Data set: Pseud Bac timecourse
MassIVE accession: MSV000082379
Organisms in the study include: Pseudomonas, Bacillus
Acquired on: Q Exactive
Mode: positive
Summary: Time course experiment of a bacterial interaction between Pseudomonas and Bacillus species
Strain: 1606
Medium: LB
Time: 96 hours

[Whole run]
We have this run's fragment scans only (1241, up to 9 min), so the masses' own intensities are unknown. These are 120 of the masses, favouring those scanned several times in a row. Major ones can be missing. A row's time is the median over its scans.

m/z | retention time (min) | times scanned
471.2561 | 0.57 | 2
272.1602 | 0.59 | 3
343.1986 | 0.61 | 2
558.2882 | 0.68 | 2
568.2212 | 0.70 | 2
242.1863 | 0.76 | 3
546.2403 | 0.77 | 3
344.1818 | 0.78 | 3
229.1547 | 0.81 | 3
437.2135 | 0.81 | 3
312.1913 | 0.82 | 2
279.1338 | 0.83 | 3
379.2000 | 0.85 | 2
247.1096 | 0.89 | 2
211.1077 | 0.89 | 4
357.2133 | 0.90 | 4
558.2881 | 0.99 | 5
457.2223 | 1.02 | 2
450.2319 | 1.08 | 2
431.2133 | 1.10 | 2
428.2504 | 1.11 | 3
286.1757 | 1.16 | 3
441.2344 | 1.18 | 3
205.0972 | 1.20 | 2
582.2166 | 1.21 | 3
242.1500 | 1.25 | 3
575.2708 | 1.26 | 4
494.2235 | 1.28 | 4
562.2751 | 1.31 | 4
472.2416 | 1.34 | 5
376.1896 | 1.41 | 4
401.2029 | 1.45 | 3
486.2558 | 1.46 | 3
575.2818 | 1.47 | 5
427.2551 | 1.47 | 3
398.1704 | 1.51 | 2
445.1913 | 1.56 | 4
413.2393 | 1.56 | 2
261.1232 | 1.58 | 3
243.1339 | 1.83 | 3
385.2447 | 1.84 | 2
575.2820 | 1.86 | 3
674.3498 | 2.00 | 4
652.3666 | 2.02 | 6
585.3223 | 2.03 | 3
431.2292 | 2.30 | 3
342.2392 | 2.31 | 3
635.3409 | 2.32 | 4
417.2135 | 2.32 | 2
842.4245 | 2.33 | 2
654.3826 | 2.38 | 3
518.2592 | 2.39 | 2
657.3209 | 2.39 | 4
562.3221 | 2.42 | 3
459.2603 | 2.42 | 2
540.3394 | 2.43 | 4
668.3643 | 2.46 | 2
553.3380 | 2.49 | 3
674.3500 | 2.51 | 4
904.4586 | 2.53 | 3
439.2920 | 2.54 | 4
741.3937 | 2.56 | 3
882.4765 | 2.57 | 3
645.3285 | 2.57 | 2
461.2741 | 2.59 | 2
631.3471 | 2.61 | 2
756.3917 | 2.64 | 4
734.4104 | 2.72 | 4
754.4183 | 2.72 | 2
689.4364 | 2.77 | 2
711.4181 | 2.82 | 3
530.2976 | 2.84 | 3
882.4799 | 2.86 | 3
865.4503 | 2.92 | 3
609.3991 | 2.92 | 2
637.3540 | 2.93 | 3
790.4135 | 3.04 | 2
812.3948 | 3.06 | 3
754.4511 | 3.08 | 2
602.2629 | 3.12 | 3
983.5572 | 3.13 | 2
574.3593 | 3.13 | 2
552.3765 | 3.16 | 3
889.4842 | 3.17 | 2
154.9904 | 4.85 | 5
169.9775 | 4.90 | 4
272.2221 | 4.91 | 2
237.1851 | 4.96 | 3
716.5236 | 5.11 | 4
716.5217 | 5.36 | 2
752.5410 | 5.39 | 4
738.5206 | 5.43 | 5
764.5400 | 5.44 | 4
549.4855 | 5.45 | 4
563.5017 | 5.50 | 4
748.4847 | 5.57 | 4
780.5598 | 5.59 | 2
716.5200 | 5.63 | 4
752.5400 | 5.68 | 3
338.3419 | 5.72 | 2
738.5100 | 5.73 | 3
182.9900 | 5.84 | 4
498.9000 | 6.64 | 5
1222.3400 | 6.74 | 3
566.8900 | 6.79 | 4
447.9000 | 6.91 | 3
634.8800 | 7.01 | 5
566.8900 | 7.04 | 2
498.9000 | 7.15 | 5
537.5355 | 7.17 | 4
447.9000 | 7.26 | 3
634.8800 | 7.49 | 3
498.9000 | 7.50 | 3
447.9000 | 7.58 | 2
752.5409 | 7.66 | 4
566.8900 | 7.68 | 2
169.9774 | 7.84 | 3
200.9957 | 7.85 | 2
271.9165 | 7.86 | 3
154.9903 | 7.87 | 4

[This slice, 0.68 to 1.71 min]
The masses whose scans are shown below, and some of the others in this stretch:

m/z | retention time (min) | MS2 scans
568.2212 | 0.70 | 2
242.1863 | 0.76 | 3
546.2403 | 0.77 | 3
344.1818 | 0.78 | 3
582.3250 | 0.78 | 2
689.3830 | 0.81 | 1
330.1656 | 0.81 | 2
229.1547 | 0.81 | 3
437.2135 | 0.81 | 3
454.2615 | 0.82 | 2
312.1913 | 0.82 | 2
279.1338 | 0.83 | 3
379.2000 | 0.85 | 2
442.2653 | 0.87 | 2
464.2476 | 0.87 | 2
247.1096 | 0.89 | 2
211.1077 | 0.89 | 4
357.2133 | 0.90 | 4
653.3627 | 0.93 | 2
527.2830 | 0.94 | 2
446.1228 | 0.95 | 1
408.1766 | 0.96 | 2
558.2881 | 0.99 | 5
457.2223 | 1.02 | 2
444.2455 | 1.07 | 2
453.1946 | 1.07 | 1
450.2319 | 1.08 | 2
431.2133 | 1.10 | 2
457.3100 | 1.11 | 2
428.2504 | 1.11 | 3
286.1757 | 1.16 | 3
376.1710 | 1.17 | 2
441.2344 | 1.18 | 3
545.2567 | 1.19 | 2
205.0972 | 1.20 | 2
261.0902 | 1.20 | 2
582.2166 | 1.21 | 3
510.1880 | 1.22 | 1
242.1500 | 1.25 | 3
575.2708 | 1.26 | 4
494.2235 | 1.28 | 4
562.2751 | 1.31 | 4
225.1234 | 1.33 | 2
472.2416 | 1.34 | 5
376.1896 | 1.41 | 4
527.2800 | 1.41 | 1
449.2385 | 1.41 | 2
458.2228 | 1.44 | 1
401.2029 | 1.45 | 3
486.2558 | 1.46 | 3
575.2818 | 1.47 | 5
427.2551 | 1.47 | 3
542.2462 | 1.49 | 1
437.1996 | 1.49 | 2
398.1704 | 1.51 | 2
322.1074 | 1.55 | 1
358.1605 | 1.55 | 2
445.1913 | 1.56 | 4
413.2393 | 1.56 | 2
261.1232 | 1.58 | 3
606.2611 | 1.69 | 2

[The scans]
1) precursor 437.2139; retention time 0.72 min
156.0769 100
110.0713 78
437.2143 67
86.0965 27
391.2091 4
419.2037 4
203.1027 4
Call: Ion formula C19H29N6O6+; adduct and structure open. Class: Polypeptides.
Peak assignments:
- 437.2143 C19H29N6O6+ precursor
- 419.2037 C19H27N6O5+
- 391.2091 C18H27N6O4+
- 156.0769 C6H10N3O2+
- 110.0713 C5H8N3+
- 86.0965 C5H12N+

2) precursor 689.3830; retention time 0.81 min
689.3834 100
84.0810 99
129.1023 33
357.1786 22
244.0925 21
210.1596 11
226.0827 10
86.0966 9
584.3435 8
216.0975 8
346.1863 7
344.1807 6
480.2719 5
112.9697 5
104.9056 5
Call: Low-mass fragments fit 129.1023 C6H13N2O+, 86.0966 C5H12N+, 84.0810 C5H10N+. Often a marker: 84.0810 (lysine or pipecolate immonium); isomers are possible.

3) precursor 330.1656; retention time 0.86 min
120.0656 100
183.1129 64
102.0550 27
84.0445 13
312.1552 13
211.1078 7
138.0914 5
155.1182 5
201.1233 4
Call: Ion formula C14H24N3O6+; adduct and structure open.
Peak assignments:
- 312.1552 C14H22N3O5+
- 211.1078 C10H15N2O3+
- 183.1129 C9H15N2O2+
- 155.1182 C8H15N2O+
- 138.0914 C8H12NO+
- 120.0656 C4H10NO3+
- 102.0550 C4H8NO2+
- 84.0445 C4H6NO+

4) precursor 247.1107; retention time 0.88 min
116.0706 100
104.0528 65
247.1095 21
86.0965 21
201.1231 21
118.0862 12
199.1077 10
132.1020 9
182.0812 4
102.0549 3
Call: [M+H]+ of C10H18N2O3S; a weak lead is Methionylproline, CSCCC(N)C(=O)N1CCCC1C(=O)O or something close to it. Class: Carboxylic acids and derivatives.
Peak assignments:
- 247.1095 C10H19N2O3S+ precursor
- 201.1231 C9H17N2O3+
- 199.1077 C9H15N2O3+
- 182.0812 C9H12NO3+
- 132.1020 C6H14NO2+
- 118.0862 C5H12NO2+
- 116.0706 C5H10NO2+
- 104.0528 C4H10NS+
- 86.0965 C5H12N+

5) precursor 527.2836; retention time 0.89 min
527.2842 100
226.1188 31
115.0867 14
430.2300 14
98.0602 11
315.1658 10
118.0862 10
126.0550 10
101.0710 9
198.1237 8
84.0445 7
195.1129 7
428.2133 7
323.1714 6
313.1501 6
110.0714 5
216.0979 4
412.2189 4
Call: Likely formula C23H38N6O8 ([M+H]+, ion C23H39N6O8+).
Candidates for C23H38N6O8 [M+H]+, with the chance of each:
- CC(C)C(NC(=O)C(CO)NC(=O)C(CCC(N)=O)NC(=O)C1CCCN1C(=O)C1CCCN1)C(=O)O (in silico) (0.21)
- not listed (0.79)
Peak assignments:
- 527.2842 C23H39N6O8+ precursor
- 430.2300 C18H32N5O7+
- 428.2133 C18H30N5O7+
- 412.2189 C18H30N5O6+
- 315.1658 C13H23N4O5+
- 313.1501 C13H21N4O5+
- 226.1188 C10H16N3O3+
- 216.0979 C8H14N3O4+
- 198.1237 C9H16N3O2+
- 195.1129 C10H15N2O2+
- 126.0550 C6H8NO2+
- 118.0862 C5H12NO2+
- 115.0867 C5H11N2O+
- 110.0714 C5H8N3+
- 101.0710 C4H9N2O+
- 98.0602 C5H8NO+
- 84.0445 C4H6NO+

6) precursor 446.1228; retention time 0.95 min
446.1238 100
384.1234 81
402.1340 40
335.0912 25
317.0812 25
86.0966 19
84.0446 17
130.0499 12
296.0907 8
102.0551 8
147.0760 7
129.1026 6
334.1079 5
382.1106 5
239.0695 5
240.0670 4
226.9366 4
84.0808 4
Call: Mass differences fit CO2 to 402.1340, C5H7NO3 to 317.0812. Formula candidates: C17H24N3O9S+ 0.86. The first would be C17H23N3O9S as [M+H]+. Assuming C17H24N3O9S+: peaks explained: 402.1340 C16H24N3O7S+, 384.1234 C16H22N3O6S+, 335.0912 C12H19N2O7S+, 334.1079 C12H20N3O6S+, 317.0812 C12H17N2O6S+, 296.0907 C9H18N3O6S+, 147.0760 C5H11N2O3+, 130.0499 C5H8NO3+, 129.1026 C6H13N2O+, 102.0551 C4H8NO2+, 86.0966 C5H12N+, 84.0808 C5H10N+, 84.0446 C4H6NO+.

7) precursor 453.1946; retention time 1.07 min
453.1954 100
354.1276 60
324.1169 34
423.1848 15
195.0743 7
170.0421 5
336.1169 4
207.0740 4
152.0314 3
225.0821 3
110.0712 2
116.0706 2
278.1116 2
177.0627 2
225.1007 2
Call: Likely formula C18H30N4O8 ([M+Na]+, ion C18H30N4NaO8+). This ion alone may not settle the call.
Peak assignments:
- 453.1954 C18H30N4NaO8+ precursor
- 423.1848 C17H28N4NaO7+
- 354.1276 C13H21N3NaO7+
- 336.1169 C13H19N3NaO6+
- 324.1169 C12H19N3NaO6+
- 207.0740 C8H12N2NaO3+
- 195.0743 C7H12N2NaO3+
- 170.0421 C5H9NNaO4+
- 152.0314 C5H7NNaO3+

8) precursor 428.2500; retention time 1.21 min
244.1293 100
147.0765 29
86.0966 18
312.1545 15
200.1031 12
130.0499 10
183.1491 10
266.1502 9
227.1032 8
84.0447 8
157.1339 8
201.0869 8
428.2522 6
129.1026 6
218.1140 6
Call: Likely formula C19H33N5O6 ([M+H]+, ion C19H34N5O6+). Class: Polypeptides.
Candidates for C19H33N5O6 [M+H]+, with the chance of each:
- CCC(C)C(NC(=O)C(C)N)C(=O)N1CCCC1C(=O)NC(CCC(N)=O)C(=O)O (in silico) (0.14)
- CC(C)CC(NC(=O)C(C)N)C(=O)N1CCCC1C(=O)NC(CCC(N)=O)C(=O)O (in silico) (0.09)
- not listed (0.77)
Peak assignments:
- 428.2522 C19H34N5O6+ precursor
- 312.1545 C14H22N3O5+
- 266.1502 C13H20N3O3+
- 244.1293 C10H18N3O4+
- 227.1032 C10H15N2O4+
- 218.1140 C8H16N3O4+
- 201.0869 C8H13N2O4+
- 200.1031 C8H14N3O3+
- 183.1491 C10H19N2O+
- 157.1339 C8H17N2O+
- 147.0765 C5H11N2O3+
- 130.0499 C5H8NO3+
- 129.1026 C6H13N2O+
- 86.0966 C5H12N+
- 84.0447 C4H6NO+

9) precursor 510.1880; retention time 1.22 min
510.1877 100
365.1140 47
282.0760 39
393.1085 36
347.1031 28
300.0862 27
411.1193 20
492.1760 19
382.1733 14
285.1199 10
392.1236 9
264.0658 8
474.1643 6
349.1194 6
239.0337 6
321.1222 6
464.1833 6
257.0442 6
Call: Mass differences fit H2O to 492.1760, CH2O2 to 464.1833. Formula candidates: C26H28N3O8+ 0.50. The first would be C26H27N3O8 as [M+H]+. Assuming C26H28N3O8+: assigned ions: 492.1760 C26H26N3O7+, 474.1643 C26H24N3O6+, 464.1833 C25H26N3O6+, 411.1193 C21H19N2O7+, 393.1085 C21H17N2O6+, 392.1236 C21H18N3O5+, 365.1140 C20H17N2O5+, 349.1194 C20H17N2O4+, 347.1031 C20H15N2O4+, 321.1222 C19H17N2O3+, 300.0862 C16H14NO5+, 282.0760 C16H12NO4+, 264.0658 C16H10NO3+, 257.0442 C14H9O5+.

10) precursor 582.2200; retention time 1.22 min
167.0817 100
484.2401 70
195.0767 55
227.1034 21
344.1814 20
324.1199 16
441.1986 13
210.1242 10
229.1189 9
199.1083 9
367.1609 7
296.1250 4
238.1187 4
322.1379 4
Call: Likely formula C21H36N5O12P ([M+H]+, ion C21H37N5O12P+).
Peak assignments:
- 484.2401 C21H34N5O8+
- 441.1986 C19H29N4O8+
- 344.1814 C15H26N3O6+
- 238.1187 C11H16N3O3+
- 229.1189 C10H17N2O4+
- 227.1034 C10H15N2O4+
- 210.1242 C10H16N3O2+
- 199.1083 C9H15N2O3+
- 195.0767 C9H11N2O3+
- 167.0817 C8H11N2O2+

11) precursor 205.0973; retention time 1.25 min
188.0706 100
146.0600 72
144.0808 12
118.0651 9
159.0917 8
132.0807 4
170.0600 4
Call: Putatively Tryptophan (C11H12N2O2, [M+H]+): NC(Cc1c[nH]c2ccccc12)C(=O)O The isomer O=C(O)CNCc1c[nH]c2ccccc12 fits about as well.
Peak assignments:
- 188.0706 C11H10NO2+
- 170.0600 C11H8NO+
- 159.0917 C10H11N2+
- 146.0600 C9H8NO+
- 144.0808 C10H10N+
- 132.0807 C9H10N+
- 118.0651 C8H8N+

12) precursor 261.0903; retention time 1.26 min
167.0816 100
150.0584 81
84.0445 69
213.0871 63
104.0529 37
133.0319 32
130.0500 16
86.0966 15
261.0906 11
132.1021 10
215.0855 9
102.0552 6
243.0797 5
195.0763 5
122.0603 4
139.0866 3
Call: Level 2: PyroGlu-Met | C10H16N2O4S | [M+H]+ | CSCCC(NC(=O)C1CCC(=O)N1)C(=O)O.
Peak assignments:
- 261.0906 C10H17N2O4S+ precursor
- 243.0797 C10H15N2O3S+
- 215.0855 C9H15N2O2S+
- 213.0871 C9H13N2O4+
- 195.0763 C9H11N2O3+
- 167.0816 C8H11N2O2+
- 150.0584 C5H12NO2S+
- 139.0866 C7H11N2O+
- 133.0319 C5H9O2S+
- 132.1021 C6H14NO2+
- 130.0500 C5H8NO3+
- 122.0603 C7H8NO+
- 104.0529 C4H10NS+
- 102.0552 C4H8NO2+
- 86.0966 C5H12N+
- 84.0445 C4H6NO+

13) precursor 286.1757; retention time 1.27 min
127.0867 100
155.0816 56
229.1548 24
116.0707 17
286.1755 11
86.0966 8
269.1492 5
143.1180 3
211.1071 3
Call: Likely formula C13H23N3O4 ([M+H]+, ion C13H24N3O4+). Class: Polypeptides.
Candidates for C13H23N3O4 [M+H]+, with the chance of each:
- Gly-Pro-Ile, CCC(C)C(NC(=O)C1CCCN1C(=O)CN)C(=O)O (0.20)
- Gly-Pro-Leu, CC(C)CC(NC(=O)C1CCCN1C(=O)CN)C(=O)O (0.17)
- not listed (0.63)
Peak assignments:
- 286.1755 C13H24N3O4+ precursor
- 269.1492 C13H21N2O4+
- 229.1548 C11H21N2O3+
- 155.0816 C7H11N2O2+
- 127.0867 C6H11N2O+
- 116.0707 C5H10NO2+
- 86.0966 C5H12N+

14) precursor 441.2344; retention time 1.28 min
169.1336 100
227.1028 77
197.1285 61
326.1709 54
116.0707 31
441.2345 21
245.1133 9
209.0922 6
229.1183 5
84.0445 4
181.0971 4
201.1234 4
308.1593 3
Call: Likely formula C20H32N4O7 ([M+H]+, ion C20H33N4O7+). Class: Polypeptides.
Candidates for C20H32N4O7 [M+H]+, with the chance of each:
- CC(C)C(NC(=O)C1CCCN1)C(=O)NC(CCC(=O)O)C(=O)N1CCCC1C(=O)O (in silico) (0.22)
- not listed (0.78)
Peak assignments:
- 441.2345 C20H33N4O7+ precursor
- 326.1709 C15H24N3O5+
- 245.1133 C10H17N2O5+
- 229.1183 C10H17N2O4+
- 227.1028 C10H15N2O4+
- 209.0922 C10H13N2O3+
- 197.1285 C10H17N2O2+
- 169.1336 C9H17N2O+
- 116.0707 C5H10NO2+
- 84.0445 C4H6NO+

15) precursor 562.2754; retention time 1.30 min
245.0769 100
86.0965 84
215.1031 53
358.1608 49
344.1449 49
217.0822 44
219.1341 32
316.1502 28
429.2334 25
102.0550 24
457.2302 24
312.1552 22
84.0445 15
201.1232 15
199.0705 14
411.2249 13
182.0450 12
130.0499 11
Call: Likely formula C23H39N5O11 ([M+H]+, ion C23H40N5O11+).
Peak assignments:
- 457.2302 C20H33N4O8+
- 411.2249 C19H31N4O6+
- 358.1608 C15H24N3O7+
- 344.1449 C14H22N3O7+
- 316.1502 C13H22N3O6+
- 312.1552 C14H22N3O5+
- 245.0769 C9H13N2O6+
- 219.1341 C9H19N2O4+
- 217.0822 C8H13N2O5+
- 215.1031 C9H15N2O4+
- 201.1232 C9H17N2O3+
- 182.0450 C8H8NO4+
- 130.0499 C5H8NO3+
- 102.0550 C4H8NO2+
- 86.0965 C5H12N+
- 84.0445 C4H6NO+

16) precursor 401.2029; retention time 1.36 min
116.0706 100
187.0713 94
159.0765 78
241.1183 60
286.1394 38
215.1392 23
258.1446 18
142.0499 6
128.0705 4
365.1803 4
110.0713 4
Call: Likely formula C17H28N4O7 ([M+H]+, ion C17H29N4O7+).
Peak assignments:
- 286.1394 C12H20N3O5+
- 258.1446 C11H20N3O4+
- 241.1183 C11H17N2O4+
- 215.1392 C10H19N2O3+
- 187.0713 C7H11N2O4+
- 159.0765 C6H11N2O3+
- 142.0499 C6H8NO3+
- 128.0705 C6H10NO2+
- 116.0706 C5H10NO2+
- 110.0713 C5H8N3+

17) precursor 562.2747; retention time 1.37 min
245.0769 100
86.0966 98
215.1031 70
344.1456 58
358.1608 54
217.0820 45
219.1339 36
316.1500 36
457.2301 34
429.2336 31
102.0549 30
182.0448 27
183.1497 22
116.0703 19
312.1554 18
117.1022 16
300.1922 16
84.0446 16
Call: Likely formula C23H39N5O11 ([M+H]+, ion C23H40N5O11+).
Peak assignments:
- 457.2301 C20H33N4O8+
- 358.1608 C15H24N3O7+
- 344.1456 C14H22N3O7+
- 316.1500 C13H22N3O6+
- 312.1554 C14H22N3O5+
- 300.1922 C14H26N3O4+
- 245.0769 C9H13N2O6+
- 219.1339 C9H19N2O4+
- 217.0820 C8H13N2O5+
- 215.1031 C9H15N2O4+
- 183.1497 C10H19N2O+
- 182.0448 C8H8NO4+
- 117.1022 C5H13N2O+
- 116.0703 C5H10NO2+
- 102.0549 C4H8NO2+
- 86.0966 C5H12N+
- 84.0446 C4H6NO+

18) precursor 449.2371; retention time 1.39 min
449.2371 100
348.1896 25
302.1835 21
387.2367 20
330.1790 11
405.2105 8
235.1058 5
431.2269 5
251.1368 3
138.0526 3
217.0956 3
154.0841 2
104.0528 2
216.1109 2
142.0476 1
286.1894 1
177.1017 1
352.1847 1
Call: Likely formula C20H34N4O6 ([M+Na]+, ion C20H34N4NaO6+).
Peak assignments:
- 449.2371 C20H34N4NaO6+ precursor
- 431.2269 C20H32N4NaO5+
- 405.2105 C18H30N4NaO5+
- 387.2367 C19H32N4NaO3+
- 352.1847 C15H27N3NaO5+
- 348.1896 C16H27N3NaO4+
- 330.1790 C16H25N3NaO3+
- 302.1835 C15H25N3NaO2+
- 286.1894 C15H25N3NaO+
- 251.1368 C11H20N2NaO3+
- 235.1058 C10H16N2NaO3+
- 217.0956 C10H14N2NaO2+
- 216.1109 C10H15N3NaO+
- 177.1017 C10H13N2O+
- 154.0841 C6H13NNaO2+
- 142.0476 C4H9NNaO3+
- 138.0526 C5H9NNaO2+

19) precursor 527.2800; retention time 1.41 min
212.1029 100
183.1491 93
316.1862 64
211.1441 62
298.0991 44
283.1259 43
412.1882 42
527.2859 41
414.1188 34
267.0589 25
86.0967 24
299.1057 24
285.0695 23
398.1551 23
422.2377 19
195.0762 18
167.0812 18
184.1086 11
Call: Low-mass fragments fit 86.0967 C5H12N+. Often a marker: 86.0967 (leucine or isoleucine immonium); isomers are possible.

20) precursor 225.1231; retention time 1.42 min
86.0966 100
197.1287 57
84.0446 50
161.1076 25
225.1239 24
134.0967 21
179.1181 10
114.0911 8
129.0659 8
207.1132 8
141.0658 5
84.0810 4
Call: Likely formula C11H16N2O3 ([M+H]+, ion C11H17N2O3+). Class: Carboxylic acids and derivatives.
Peak assignments:
- 225.1239 C11H17N2O3+ precursor
- 207.1132 C11H15N2O2+
- 197.1287 C10H17N2O2+
- 179.1181 C10H15N2O+
- 161.1076 C10H13N2+
- 141.0658 C6H9N2O2+
- 134.0967 C9H12N+
- 129.0659 C5H9N2O2+
- 114.0911 C6H12NO+
- 86.0966 C5H12N+
- 84.0810 C5H10N+
- 84.0446 C4H6NO+

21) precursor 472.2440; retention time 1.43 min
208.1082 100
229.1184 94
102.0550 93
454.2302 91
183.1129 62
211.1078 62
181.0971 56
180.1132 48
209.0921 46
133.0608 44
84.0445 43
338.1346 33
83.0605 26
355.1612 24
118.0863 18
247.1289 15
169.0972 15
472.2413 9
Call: Best formula C25H33N3O6 as [M+H]+; not identified further.
Peak assignments:
- 472.2413 C25H34N3O6+ precursor
- 338.1346 C15H20N3O6+
- 247.1289 C10H19N2O5+
- 229.1184 C10H17N2O4+
- 211.1078 C10H15N2O3+
- 209.0921 C10H13N2O3+
- 208.1082 C10H14N3O2+
- 183.1129 C9H15N2O2+
- 181.0971 C9H13N2O2+
- 180.1132 C9H14N3O+
- 169.0972 C8H13N2O2+
- 133.0608 C4H9N2O3+
- 118.0863 C5H12NO2+
- 102.0550 C4H8NO2+
- 84.0445 C4H6NO+
- 83.0605 C4H7N2+

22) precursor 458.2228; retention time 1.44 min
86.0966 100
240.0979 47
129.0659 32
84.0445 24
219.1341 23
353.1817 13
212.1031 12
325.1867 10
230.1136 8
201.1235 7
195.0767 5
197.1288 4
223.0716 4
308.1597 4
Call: Low-mass fragments fit 129.0659 C5H9N2O2+, 86.0966 C5H12N+, 84.0445 C4H6NO+. Often a marker: 86.0966 (leucine or isoleucine immonium), 84.0445 (glutamate or glutamine fragment); isomers are possible. Formula candidates: C19H32N5O8+ 0.09.

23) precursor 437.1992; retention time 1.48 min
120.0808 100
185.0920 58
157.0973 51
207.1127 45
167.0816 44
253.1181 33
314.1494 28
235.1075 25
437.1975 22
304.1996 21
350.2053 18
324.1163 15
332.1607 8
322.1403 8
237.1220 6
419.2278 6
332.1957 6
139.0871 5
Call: Ion formula probably C18H30N4NaO7+. This ion alone may not settle the call.
Peak assignments:
- 437.1975 C18H30N4NaO7+ precursor
- 350.2053 C16H29N3NaO4+
- 332.1957 C16H27N3NaO3+
- 332.1607 C17H22N3O4+
- 324.1163 C12H19N3NaO6+
- 322.1403 C15H20N3O5+
- 314.1494 C17H20N3O3+
- 304.1996 C15H27N3NaO2+
- 253.1181 C12H17N2O4+
- 237.1220 C10H18N2NaO3+
- 235.1075 C12H15N2O3+
- 207.1127 C11H15N2O2+
- 185.0920 C8H13N2O3+
- 167.0816 C8H11N2O2+
- 157.0973 C7H13N2O2+
- 139.0871 C7H11N2O+
- 120.0808 C8H10N+

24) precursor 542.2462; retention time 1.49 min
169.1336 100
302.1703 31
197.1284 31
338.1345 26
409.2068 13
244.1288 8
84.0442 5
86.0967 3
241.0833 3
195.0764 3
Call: Likely formula C23H35N5O10 ([M+H]+, ion C23H36N5O10+). Class: Polypeptides.
Candidates for C23H35N5O10 [M+H]+, with the chance of each:
- CC(C)C(NC(=O)C1CCCN1C(=O)C(CCC(=O)O)NC(=O)C1CCC(=O)N1)C(=O)NC(CO)C(=O)O (in silico) (0.10)
- not listed (0.90)
Peak assignments:
- 338.1345 C15H20N3O6+
- 302.1703 C13H24N3O5+
- 244.1288 C10H18N3O4+
- 197.1284 C10H17N2O2+
- 169.1336 C9H17N2O+
- 84.0442 C4H6NO+

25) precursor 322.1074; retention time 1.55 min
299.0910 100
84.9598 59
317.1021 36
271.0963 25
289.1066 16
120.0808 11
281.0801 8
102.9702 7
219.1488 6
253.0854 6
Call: Reads as calcium adduct ion (CaC13H20N3O4+).

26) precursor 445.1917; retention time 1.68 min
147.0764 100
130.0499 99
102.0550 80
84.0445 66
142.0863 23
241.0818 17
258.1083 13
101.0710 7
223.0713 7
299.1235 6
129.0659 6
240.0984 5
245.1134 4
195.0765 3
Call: Reads as magnesium adduct ion (MgC16H36NO9Cl+).

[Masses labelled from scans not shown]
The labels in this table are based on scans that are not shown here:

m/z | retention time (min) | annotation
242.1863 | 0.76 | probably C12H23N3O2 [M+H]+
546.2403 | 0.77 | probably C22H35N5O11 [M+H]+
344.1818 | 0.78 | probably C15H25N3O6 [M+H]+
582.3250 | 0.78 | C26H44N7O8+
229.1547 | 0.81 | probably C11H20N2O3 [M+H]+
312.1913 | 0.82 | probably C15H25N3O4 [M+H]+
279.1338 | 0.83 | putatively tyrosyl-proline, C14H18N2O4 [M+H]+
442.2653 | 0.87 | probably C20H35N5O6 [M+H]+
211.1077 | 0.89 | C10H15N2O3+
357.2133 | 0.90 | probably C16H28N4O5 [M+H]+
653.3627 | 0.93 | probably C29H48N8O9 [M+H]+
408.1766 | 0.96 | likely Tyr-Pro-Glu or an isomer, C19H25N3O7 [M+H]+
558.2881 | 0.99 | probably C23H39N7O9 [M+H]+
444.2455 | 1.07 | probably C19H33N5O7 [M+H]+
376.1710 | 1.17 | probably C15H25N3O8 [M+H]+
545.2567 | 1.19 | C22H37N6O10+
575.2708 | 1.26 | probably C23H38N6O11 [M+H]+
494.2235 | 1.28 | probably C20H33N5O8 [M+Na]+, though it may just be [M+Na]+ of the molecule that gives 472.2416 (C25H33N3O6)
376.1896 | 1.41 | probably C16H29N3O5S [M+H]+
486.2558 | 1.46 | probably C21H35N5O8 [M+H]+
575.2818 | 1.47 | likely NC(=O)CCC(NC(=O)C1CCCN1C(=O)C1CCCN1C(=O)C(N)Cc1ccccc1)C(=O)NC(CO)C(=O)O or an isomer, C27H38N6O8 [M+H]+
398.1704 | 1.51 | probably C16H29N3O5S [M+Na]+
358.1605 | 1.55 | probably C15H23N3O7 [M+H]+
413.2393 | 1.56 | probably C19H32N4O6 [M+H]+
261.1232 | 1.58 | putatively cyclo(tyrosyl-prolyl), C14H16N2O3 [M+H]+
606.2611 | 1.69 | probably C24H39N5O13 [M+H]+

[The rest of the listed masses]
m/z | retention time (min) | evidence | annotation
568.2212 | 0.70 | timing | probably [M+Na]+ of the molecule that gives 546.2403 (C22H35N5O11)
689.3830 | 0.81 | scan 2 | not assigned
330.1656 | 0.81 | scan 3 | C14H24N3O6+
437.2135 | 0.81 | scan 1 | C19H29N6O6+
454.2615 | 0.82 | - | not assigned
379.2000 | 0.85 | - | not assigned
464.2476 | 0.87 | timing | probably [M+Na]+ of the molecule that gives 442.2653 (C20H35N5O6)
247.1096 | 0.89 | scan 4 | tentatively Methionylproline or an isomer, C10H18N2O3S [M+H]+
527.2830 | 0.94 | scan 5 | probably C23H38N6O8 [M+H]+
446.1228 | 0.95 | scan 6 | not assigned
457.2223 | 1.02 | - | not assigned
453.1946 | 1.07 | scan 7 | probably C18H30N4O8 [M+Na]+
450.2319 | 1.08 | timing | probably [M+Na]+ of the molecule that gives 428.2504 (C19H33N5O6)
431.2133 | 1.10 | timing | probably [M+H]+ of the molecule that gives 453.1946 (C18H30N4O8)
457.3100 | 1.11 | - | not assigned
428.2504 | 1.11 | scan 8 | probably C19H33N5O6 [M+H]+
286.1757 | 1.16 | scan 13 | probably C13H23N3O4 [M+H]+
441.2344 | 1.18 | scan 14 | probably C20H32N4O7 [M+H]+
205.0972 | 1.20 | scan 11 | putatively Tryptophan or an isomer, C11H12N2O2 [M+H]+
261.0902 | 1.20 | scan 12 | putatively PyroGlu-Met, C10H16N2O4S [M+H]+
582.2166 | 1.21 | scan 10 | probably C21H36N5O12P [M+H]+
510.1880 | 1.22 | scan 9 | not assigned
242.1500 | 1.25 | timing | probably [M+NH4]+ of the molecule that gives 225.1234 (C11H16N2O3)
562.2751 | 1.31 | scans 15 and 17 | probably C23H39N5O11 [M+H]+
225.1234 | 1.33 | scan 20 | probably C11H16N2O3 [M+H]+
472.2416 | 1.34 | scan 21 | probably C25H33N3O6 [M+H]+
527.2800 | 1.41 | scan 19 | not assigned
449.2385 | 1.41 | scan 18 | probably C20H34N4O6 [M+Na]+
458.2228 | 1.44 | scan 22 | not assigned
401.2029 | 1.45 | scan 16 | probably C17H28N4O7 [M+H]+
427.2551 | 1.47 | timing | probably [M+H]+ of the molecule that gives 449.2385 (C20H34N4O6)
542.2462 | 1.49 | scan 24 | probably C23H35N5O10 [M+H]+
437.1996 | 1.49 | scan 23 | tentatively C18H30N4NaO7+
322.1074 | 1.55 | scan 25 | probably a calcium adduct ion
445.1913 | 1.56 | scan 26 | probably a magnesium adduct ion

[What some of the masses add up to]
- At 0.77 min, 2 masses probably come from one molecule, C22H35N5O11: 546.2403 [M+H]+ and 568.2212 [M+Na]+.
- At 0.87 min, 2 masses probably come from one molecule, C20H35N5O6: 442.2653 [M+H]+ and 464.2476 [M+Na]+.
- At 1.07 min, 2 masses probably come from one molecule, C18H30N4O8: 453.1946 [M+Na]+ and 431.2133 [M+H]+.
- At 1.11 min, 2 masses probably come from one molecule, C19H33N5O6: 428.2504 [M+H]+ and 450.2319 [M+Na]+.
- At 1.33 min, 2 masses probably come from one molecule, C11H16N2O3: 225.1234 [M+H]+ and 242.1500 [M+NH4]+.
- At 1.41 min, 2 masses probably come from one molecule, C20H34N4O6: 449.2385 [M+Na]+ and 427.2551 [M+H]+.